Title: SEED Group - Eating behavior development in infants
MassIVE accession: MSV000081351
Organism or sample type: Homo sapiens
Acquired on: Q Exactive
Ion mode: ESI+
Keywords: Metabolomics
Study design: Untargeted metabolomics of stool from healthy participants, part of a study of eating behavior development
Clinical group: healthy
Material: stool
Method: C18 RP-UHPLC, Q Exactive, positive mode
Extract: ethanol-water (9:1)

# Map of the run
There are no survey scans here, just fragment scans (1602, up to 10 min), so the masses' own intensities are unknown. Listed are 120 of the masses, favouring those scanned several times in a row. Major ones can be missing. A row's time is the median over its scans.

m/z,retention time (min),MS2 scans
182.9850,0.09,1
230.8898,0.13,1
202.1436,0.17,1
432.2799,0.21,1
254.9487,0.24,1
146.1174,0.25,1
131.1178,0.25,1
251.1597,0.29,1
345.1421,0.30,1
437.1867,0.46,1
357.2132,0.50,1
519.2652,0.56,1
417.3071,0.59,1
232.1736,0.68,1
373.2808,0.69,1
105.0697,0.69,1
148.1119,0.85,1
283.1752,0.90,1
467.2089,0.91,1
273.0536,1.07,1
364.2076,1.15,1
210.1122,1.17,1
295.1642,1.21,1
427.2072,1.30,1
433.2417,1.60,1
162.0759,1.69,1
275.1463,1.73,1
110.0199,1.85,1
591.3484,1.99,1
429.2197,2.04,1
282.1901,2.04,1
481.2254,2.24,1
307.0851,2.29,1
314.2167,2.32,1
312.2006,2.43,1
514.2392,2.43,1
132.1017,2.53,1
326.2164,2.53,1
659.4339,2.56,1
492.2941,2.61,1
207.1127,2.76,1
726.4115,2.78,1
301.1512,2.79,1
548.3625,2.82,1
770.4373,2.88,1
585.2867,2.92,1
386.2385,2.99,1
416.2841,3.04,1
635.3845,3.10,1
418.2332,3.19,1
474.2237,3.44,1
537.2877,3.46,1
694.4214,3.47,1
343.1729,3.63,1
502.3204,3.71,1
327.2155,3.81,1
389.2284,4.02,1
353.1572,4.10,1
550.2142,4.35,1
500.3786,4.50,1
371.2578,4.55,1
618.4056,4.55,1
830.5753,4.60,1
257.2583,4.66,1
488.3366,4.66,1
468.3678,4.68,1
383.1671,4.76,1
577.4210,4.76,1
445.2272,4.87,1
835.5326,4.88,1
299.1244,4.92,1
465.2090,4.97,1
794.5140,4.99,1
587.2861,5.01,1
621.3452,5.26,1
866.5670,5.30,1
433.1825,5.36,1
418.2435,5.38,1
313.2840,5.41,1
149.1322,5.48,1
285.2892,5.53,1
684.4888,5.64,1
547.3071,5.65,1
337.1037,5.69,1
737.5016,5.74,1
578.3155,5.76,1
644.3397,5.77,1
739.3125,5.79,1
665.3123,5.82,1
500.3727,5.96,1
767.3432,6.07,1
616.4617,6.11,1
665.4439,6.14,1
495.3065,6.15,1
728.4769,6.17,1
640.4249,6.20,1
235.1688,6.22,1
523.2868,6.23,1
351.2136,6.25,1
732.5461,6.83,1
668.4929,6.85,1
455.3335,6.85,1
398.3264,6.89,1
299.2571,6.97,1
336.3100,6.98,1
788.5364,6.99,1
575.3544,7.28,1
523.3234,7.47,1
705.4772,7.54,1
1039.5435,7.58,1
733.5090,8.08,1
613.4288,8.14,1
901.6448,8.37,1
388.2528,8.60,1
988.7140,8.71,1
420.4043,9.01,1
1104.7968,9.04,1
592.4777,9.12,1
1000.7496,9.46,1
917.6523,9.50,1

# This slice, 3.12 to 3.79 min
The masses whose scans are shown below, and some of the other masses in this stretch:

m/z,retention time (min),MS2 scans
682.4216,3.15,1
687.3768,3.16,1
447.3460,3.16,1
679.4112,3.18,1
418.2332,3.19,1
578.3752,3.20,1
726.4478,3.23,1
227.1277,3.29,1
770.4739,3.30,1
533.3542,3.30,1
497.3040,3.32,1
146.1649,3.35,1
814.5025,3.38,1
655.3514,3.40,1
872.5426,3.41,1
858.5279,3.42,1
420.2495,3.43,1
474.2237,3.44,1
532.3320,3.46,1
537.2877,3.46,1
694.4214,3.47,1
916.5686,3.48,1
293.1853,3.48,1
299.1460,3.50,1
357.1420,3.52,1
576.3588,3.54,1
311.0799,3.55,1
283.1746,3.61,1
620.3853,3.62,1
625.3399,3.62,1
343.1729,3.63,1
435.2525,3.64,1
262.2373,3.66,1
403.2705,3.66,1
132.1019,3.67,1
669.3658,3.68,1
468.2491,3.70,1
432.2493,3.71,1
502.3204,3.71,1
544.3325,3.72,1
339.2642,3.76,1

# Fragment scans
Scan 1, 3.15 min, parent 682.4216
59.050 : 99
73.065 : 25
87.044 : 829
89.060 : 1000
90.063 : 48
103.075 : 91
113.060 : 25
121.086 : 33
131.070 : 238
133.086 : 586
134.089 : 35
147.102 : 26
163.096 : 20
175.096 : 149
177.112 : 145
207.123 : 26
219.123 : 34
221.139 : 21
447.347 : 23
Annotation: C29H64NO16+; most likely C29H60O16 as [M+NH4]+. No structure assigned. Confidence 0.76.

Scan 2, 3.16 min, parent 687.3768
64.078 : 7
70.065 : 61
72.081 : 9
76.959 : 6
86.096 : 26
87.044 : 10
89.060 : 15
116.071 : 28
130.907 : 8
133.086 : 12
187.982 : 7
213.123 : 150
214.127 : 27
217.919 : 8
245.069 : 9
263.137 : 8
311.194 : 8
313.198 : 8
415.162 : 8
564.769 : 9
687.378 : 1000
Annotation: Appears at about the same time as scan 1, and together they fit one molecule, C29H60O16, as [M+NH4]+ there and [M+Na]+ here. Without that clue: Fragments with one fitting formula: 116.071 C5H10NO2+, 89.060 C4H9O2+, 87.044 C4H7O2+, 86.096 C5H12N+, 70.065 C4H8N+. Commonly read as 86.096 (leucine or isoleucine immonium), 70.065 (proline immonium), though other structures fit.

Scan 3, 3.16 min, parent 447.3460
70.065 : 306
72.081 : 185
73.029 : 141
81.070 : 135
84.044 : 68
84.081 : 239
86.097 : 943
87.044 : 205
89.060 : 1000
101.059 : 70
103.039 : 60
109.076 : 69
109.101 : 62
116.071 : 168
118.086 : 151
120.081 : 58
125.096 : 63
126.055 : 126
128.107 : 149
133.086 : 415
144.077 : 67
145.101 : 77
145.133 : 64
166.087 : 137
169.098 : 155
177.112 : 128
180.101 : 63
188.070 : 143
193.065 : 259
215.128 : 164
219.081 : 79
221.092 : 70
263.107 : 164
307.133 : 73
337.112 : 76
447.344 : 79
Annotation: Fragments with one fitting formula: 89.060 C4H9O2+, 87.044 C4H7O2+, 86.097 C5H12N+, 84.081 C5H10N+, 70.065 C4H8N+. Commonly read as 89.060 (polyethylene glycol unit), 86.097 (leucine or isoleucine immonium), 84.081 (lysine or pipecolate immonium), though other structures fit.

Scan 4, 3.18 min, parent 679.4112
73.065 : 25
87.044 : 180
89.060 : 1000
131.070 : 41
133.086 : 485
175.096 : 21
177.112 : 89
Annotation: Assigned product ions: 177.112 C8H17O4+, 131.070 C6H11O3+, 89.060 C4H9O2+, 87.044 C4H7O2+. [M+H]+ of C30H62O16, probably HO-PEG15-OH, OCCOCCOCCOCCOCCOCCOCCOCCOCCOCCOCCOCCOCCOCCOCCO. Confidence 0.86. Likely class: Organooxygen compounds.
Candidates for C30H62O16 [M+H]+, with the chance of each:
  HO-PEG15-OH, OCCOCCOCCOCCOCCOCCOCCOCCOCCOCCOCCOCCOCCOCCOCCO (0.86)
  none of these (0.14)

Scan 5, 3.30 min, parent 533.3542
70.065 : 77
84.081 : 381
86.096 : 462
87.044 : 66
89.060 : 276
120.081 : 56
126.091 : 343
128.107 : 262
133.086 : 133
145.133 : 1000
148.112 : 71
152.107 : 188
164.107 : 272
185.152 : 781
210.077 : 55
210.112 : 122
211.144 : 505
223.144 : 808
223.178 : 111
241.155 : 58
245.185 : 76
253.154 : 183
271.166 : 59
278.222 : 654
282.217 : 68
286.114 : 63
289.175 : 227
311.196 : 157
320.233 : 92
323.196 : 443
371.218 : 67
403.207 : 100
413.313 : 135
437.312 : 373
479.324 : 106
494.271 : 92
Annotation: Neutral losses: 3 H2O to 479.324. Fragments with one fitting formula: 145.133 C7H17N2O+, 126.091 C7H12NO+, 89.060 C4H9O2+, 86.096 C5H12N+, 84.081 C5H10N+. Commonly read as 89.060 (polyethylene glycol unit), 86.096 (leucine or isoleucine immonium), 84.081 (lysine or pipecolate immonium), though other structures fit. Candidate ion formulas, none certain: C25H49N4O8+ 0.14.

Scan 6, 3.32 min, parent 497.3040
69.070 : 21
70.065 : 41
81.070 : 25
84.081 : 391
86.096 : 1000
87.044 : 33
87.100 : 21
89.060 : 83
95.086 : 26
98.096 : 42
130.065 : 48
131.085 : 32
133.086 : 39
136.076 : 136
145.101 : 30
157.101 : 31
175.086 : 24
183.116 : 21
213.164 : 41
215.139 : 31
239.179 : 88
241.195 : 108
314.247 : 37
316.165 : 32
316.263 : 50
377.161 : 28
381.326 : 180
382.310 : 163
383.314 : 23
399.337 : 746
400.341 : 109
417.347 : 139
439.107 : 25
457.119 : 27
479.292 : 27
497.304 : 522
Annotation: Neutral losses: SO3 to 417.347. Candidate ion formulas, none certain: C26H45N2O5S+ 0.89. Under C26H45N2O5S+: assigned ions: 417.347 C26H45N2O2+, 399.337 C26H43N2O+, 241.195 C18H25+, 136.076 C8H10NO+, 86.096 C5H12N+, 84.081 C5H10N+.

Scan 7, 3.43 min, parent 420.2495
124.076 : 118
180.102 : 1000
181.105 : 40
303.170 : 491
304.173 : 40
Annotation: Ion formula C22H34N3O5+; adduct and structure open. This scan alone may not settle the call. Confidence 0.92.

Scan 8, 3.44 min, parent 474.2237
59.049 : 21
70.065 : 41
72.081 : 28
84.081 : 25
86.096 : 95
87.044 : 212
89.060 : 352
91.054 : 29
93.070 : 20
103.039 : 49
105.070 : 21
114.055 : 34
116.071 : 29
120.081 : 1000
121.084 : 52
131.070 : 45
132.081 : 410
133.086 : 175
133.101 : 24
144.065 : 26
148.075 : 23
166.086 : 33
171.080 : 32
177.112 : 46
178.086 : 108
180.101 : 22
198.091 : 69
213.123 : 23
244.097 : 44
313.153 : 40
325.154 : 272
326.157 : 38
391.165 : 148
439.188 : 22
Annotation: Fragments with one fitting formula: 132.081 C9H10N+, 120.081 C8H10N+, 89.060 C4H9O2+, 87.044 C4H7O2+, 86.096 C5H12N+. Commonly read as 120.081 (phenylalanine immonium), 89.060 (polyethylene glycol unit), though other structures fit. Candidate ion formulas, none certain: C24H32N3O7+ 0.11.

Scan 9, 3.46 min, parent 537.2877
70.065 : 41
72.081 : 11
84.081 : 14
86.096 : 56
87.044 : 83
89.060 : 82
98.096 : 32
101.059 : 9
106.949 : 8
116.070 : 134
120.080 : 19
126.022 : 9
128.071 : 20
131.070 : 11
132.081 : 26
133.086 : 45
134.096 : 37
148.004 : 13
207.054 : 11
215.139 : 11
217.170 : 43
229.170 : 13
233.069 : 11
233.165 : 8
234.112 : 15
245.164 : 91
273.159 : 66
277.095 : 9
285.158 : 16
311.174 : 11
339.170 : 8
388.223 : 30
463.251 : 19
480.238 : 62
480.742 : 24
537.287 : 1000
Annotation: Fragments with one fitting formula: 116.070 C5H10NO2+, 89.060 C4H9O2+, 87.044 C4H7O2+, 86.096 C5H12N+, 70.065 C4H8N+. Commonly read as 89.060 (polyethylene glycol unit), 86.096 (leucine or isoleucine immonium), 70.065 (proline immonium), though other structures fit.

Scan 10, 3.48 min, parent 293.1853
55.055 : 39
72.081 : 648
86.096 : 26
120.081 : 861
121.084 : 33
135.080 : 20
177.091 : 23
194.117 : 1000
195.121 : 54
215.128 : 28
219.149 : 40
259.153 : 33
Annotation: Fragment formulas: 194.117 C11H16NO2+, 120.081 C8H10N+, 72.081 C4H10N+. Likely CCOC(=O)C(Cc1ccccc1)NC(=O)C(N)C(C)C or a close isomer (C16H24N2O3, [M+H]+). Confidence 0.74. Likely class: Carboxylic acids and derivatives.

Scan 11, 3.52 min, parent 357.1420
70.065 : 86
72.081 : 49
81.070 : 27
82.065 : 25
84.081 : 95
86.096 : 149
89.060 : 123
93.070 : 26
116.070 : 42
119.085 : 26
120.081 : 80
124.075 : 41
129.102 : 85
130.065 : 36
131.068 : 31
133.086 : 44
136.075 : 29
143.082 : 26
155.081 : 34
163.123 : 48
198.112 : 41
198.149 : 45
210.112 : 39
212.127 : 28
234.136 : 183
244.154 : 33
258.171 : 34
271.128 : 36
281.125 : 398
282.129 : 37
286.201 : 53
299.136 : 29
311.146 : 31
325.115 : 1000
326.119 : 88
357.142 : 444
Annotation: Neutral losses: CH4O to 325.115. C17H22N2NaO5+; most likely C17H22N2O5 as [M+Na]+. No structure assigned. This scan alone may not settle the call. Confidence 0.74.

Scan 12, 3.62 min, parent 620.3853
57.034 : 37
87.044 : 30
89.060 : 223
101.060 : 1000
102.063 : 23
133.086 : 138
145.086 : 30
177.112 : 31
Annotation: Fragments: 101.060 C5H9O2+, 89.060 C4H9O2+. Tentatively CCOC(=O)CCOCCOCCOCCOCCOCCOCCOCCOCCOCCOCCOCCO (C27H54O14, [M+NH4]+). Confidence 0.52.
Candidates for C27H54O14 [M+NH4]+, with the chance of each:
  CCOC(=O)CCOCCOCCOCCOCCOCCOCCOCCOCCOCCOCCOCCO (0.52)
  CCC(=O)OCCOCCOCCOCCOCCOCCOCCOCCOCCOCCOCCOCCO (in silico) (0.03)
  none of these (0.45)

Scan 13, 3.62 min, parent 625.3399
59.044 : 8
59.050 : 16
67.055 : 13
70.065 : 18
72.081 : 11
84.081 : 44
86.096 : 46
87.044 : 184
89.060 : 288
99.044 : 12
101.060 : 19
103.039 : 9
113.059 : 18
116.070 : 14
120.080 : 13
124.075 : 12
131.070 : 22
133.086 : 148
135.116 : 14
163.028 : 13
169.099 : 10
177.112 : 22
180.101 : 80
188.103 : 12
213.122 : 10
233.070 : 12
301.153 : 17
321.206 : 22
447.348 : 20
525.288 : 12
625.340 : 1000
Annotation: Comes out with scan 12, and together they fit one molecule, C27H54O14, as [M+NH4]+ there and [M+Na]+ here. Going by this scan only: Fragments with one fitting formula: 131.070 C6H11O3+, 89.060 C4H9O2+, 87.044 C4H7O2+, 86.096 C5H12N+, 84.081 C5H10N+. Commonly read as 89.060 (polyethylene glycol unit), 86.096 (leucine or isoleucine immonium), 84.081 (lysine or pipecolate immonium), though other structures fit.

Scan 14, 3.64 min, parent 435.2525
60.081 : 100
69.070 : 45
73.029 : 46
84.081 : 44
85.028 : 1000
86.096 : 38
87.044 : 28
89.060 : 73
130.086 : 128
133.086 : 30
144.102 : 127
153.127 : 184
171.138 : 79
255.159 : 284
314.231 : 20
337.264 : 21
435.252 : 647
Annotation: Fragments with one fitting formula: 153.127 C10H17O+, 144.102 C7H14NO2+, 130.086 C6H12NO2+, 85.028 C4H5O2+, 60.081 C3H10N+. Commonly read as 85.028 (the acylcarnitine marker), though other structures fit. Candidate ion formulas, none certain: C20H39N2O6S+ 0.14.

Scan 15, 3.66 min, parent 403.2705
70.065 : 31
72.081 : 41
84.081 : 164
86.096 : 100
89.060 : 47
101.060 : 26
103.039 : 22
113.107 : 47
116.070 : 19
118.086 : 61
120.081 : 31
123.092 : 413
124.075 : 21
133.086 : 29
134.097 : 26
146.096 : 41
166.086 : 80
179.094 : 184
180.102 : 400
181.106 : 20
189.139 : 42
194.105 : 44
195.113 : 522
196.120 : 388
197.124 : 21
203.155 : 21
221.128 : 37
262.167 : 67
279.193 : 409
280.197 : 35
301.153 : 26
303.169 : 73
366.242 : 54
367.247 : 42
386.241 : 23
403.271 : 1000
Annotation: Candidate ion formulas, none certain: C22H35N4O3+ 0.62. Top candidate: [M+H]+ of C22H34N4O3. Under C22H35N4O3+: fragment formulas: 195.113 C10H15N2O2+, 180.102 C10H14NO2+, 166.086 C9H12NO2+, 123.092 C7H11N2+, 86.096 C5H12N+, 84.081 C5H10N+.

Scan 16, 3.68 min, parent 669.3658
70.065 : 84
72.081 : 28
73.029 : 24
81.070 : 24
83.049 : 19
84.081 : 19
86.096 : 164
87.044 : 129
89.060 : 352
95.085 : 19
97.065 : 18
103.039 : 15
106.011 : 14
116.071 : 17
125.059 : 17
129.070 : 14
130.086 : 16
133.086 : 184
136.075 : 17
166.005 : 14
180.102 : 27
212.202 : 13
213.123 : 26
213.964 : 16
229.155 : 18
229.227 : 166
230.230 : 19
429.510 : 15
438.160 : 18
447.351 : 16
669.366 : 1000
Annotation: Fragments with one fitting formula: 89.060 C4H9O2+, 87.044 C4H7O2+, 86.096 C5H12N+, 72.081 C4H10N+, 70.065 C4H8N+. Commonly read as 89.060 (polyethylene glycol unit), 86.096 (leucine or isoleucine immonium), 70.065 (proline immonium), though other structures fit.

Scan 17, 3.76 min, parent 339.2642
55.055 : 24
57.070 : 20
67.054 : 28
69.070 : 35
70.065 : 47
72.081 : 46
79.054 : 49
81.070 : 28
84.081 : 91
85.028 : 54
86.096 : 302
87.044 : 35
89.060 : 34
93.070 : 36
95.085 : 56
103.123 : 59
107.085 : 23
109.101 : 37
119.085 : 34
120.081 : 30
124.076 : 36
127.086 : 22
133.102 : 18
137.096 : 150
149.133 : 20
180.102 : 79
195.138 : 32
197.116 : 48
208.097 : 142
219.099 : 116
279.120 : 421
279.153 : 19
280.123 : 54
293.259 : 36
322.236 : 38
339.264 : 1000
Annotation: Peaks explained: 137.096 C9H13O+, 86.096 C5H12N+, 84.081 C5H10N+. Best ion formula, uncertain: C19H35N2O3+. Confidence 0.57.

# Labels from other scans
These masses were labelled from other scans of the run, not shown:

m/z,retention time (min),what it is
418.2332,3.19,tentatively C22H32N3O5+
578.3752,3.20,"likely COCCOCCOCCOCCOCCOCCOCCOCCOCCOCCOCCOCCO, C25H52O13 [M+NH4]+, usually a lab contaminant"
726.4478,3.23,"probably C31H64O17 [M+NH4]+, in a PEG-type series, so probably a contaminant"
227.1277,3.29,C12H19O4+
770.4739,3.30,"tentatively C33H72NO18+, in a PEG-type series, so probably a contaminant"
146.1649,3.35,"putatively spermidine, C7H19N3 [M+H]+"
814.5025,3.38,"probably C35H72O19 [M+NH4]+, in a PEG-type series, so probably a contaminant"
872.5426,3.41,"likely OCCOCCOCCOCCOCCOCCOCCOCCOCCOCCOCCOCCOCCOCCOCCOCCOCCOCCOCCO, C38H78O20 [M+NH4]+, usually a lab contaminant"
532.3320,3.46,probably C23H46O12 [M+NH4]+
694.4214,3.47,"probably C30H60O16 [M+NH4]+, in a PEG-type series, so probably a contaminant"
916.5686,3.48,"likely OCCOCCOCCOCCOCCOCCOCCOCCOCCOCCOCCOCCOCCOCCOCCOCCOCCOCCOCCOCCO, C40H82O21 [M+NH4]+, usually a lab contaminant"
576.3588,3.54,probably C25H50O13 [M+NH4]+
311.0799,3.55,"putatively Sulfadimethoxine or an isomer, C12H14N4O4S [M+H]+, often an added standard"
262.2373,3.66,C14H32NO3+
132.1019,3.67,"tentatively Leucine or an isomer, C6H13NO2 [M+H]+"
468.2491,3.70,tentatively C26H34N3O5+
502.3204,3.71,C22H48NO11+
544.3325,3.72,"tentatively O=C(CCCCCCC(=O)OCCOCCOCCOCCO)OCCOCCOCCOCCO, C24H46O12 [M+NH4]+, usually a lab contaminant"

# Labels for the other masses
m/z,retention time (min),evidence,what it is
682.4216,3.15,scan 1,"probably C29H60O16 [M+NH4]+, in a PEG-type series, so probably a contaminant"
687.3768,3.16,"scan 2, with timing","probably [M+Na]+ of the molecule that gives 682.4216 (C29H60O16), in a PEG-type series, so probably a contaminant"
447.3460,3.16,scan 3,unassigned
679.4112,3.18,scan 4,"likely HO-PEG15-OH, C30H62O16 [M+H]+, usually a lab contaminant"
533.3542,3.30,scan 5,unassigned
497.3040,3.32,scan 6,unassigned
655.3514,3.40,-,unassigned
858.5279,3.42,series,"likely an ethoxylated polymer, one of a series with steps of C2H4O"
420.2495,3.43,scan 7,probably C22H34N3O5+
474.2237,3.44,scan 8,unassigned
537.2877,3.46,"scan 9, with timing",probably [M+Na]+ of the molecule that gives 532.3320 (C23H46O12)
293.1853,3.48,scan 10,"likely CCOC(=O)C(Cc1ccccc1)NC(=O)C(N)C(C)C or an isomer, C16H24N2O3 [M+H]+"
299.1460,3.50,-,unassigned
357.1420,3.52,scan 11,probably C17H22N2O5 [M+Na]+
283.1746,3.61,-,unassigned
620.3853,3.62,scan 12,"tentatively CCOC(=O)CCOCCOCCOCCOCCOCCOCCOCCOCCOCCOCCOCCO, C27H54O14 [M+NH4]+, usually a lab contaminant"
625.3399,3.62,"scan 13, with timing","probably [M+Na]+ of the molecule that gives 620.3853 (tentatively CCOC(=O)CCOCCOCCOCCOCCOCCOCCOCCOCCOCCOCCOCCO), usually a lab contaminant"
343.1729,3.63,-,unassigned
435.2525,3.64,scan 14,unassigned
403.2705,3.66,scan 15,unassigned
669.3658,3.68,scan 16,unassigned
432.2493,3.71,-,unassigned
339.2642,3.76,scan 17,tentatively C19H35N2O3+

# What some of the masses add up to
- At 3.15 min, 2 masses probably come from one molecule, C29H60O16, in a PEG-type series, so probably a contaminant: 682.4216 [M+NH4]+ and 687.3768 [M+Na]+.
- At 3.46 min, 2 masses probably come from one molecule, C23H46O12: 532.3320 [M+NH4]+ and 537.2877 [M+Na]+.
- At 3.62 min, 2 masses probably come from one molecule, tentatively CCOC(=O)CCOCCOCCOCCOCCOCCOCCOCCOCCOCCOCCOCCO (C27H54O14), usually a lab contaminant: 620.3853 [M+NH4]+ and 625.3399 [M+Na]+.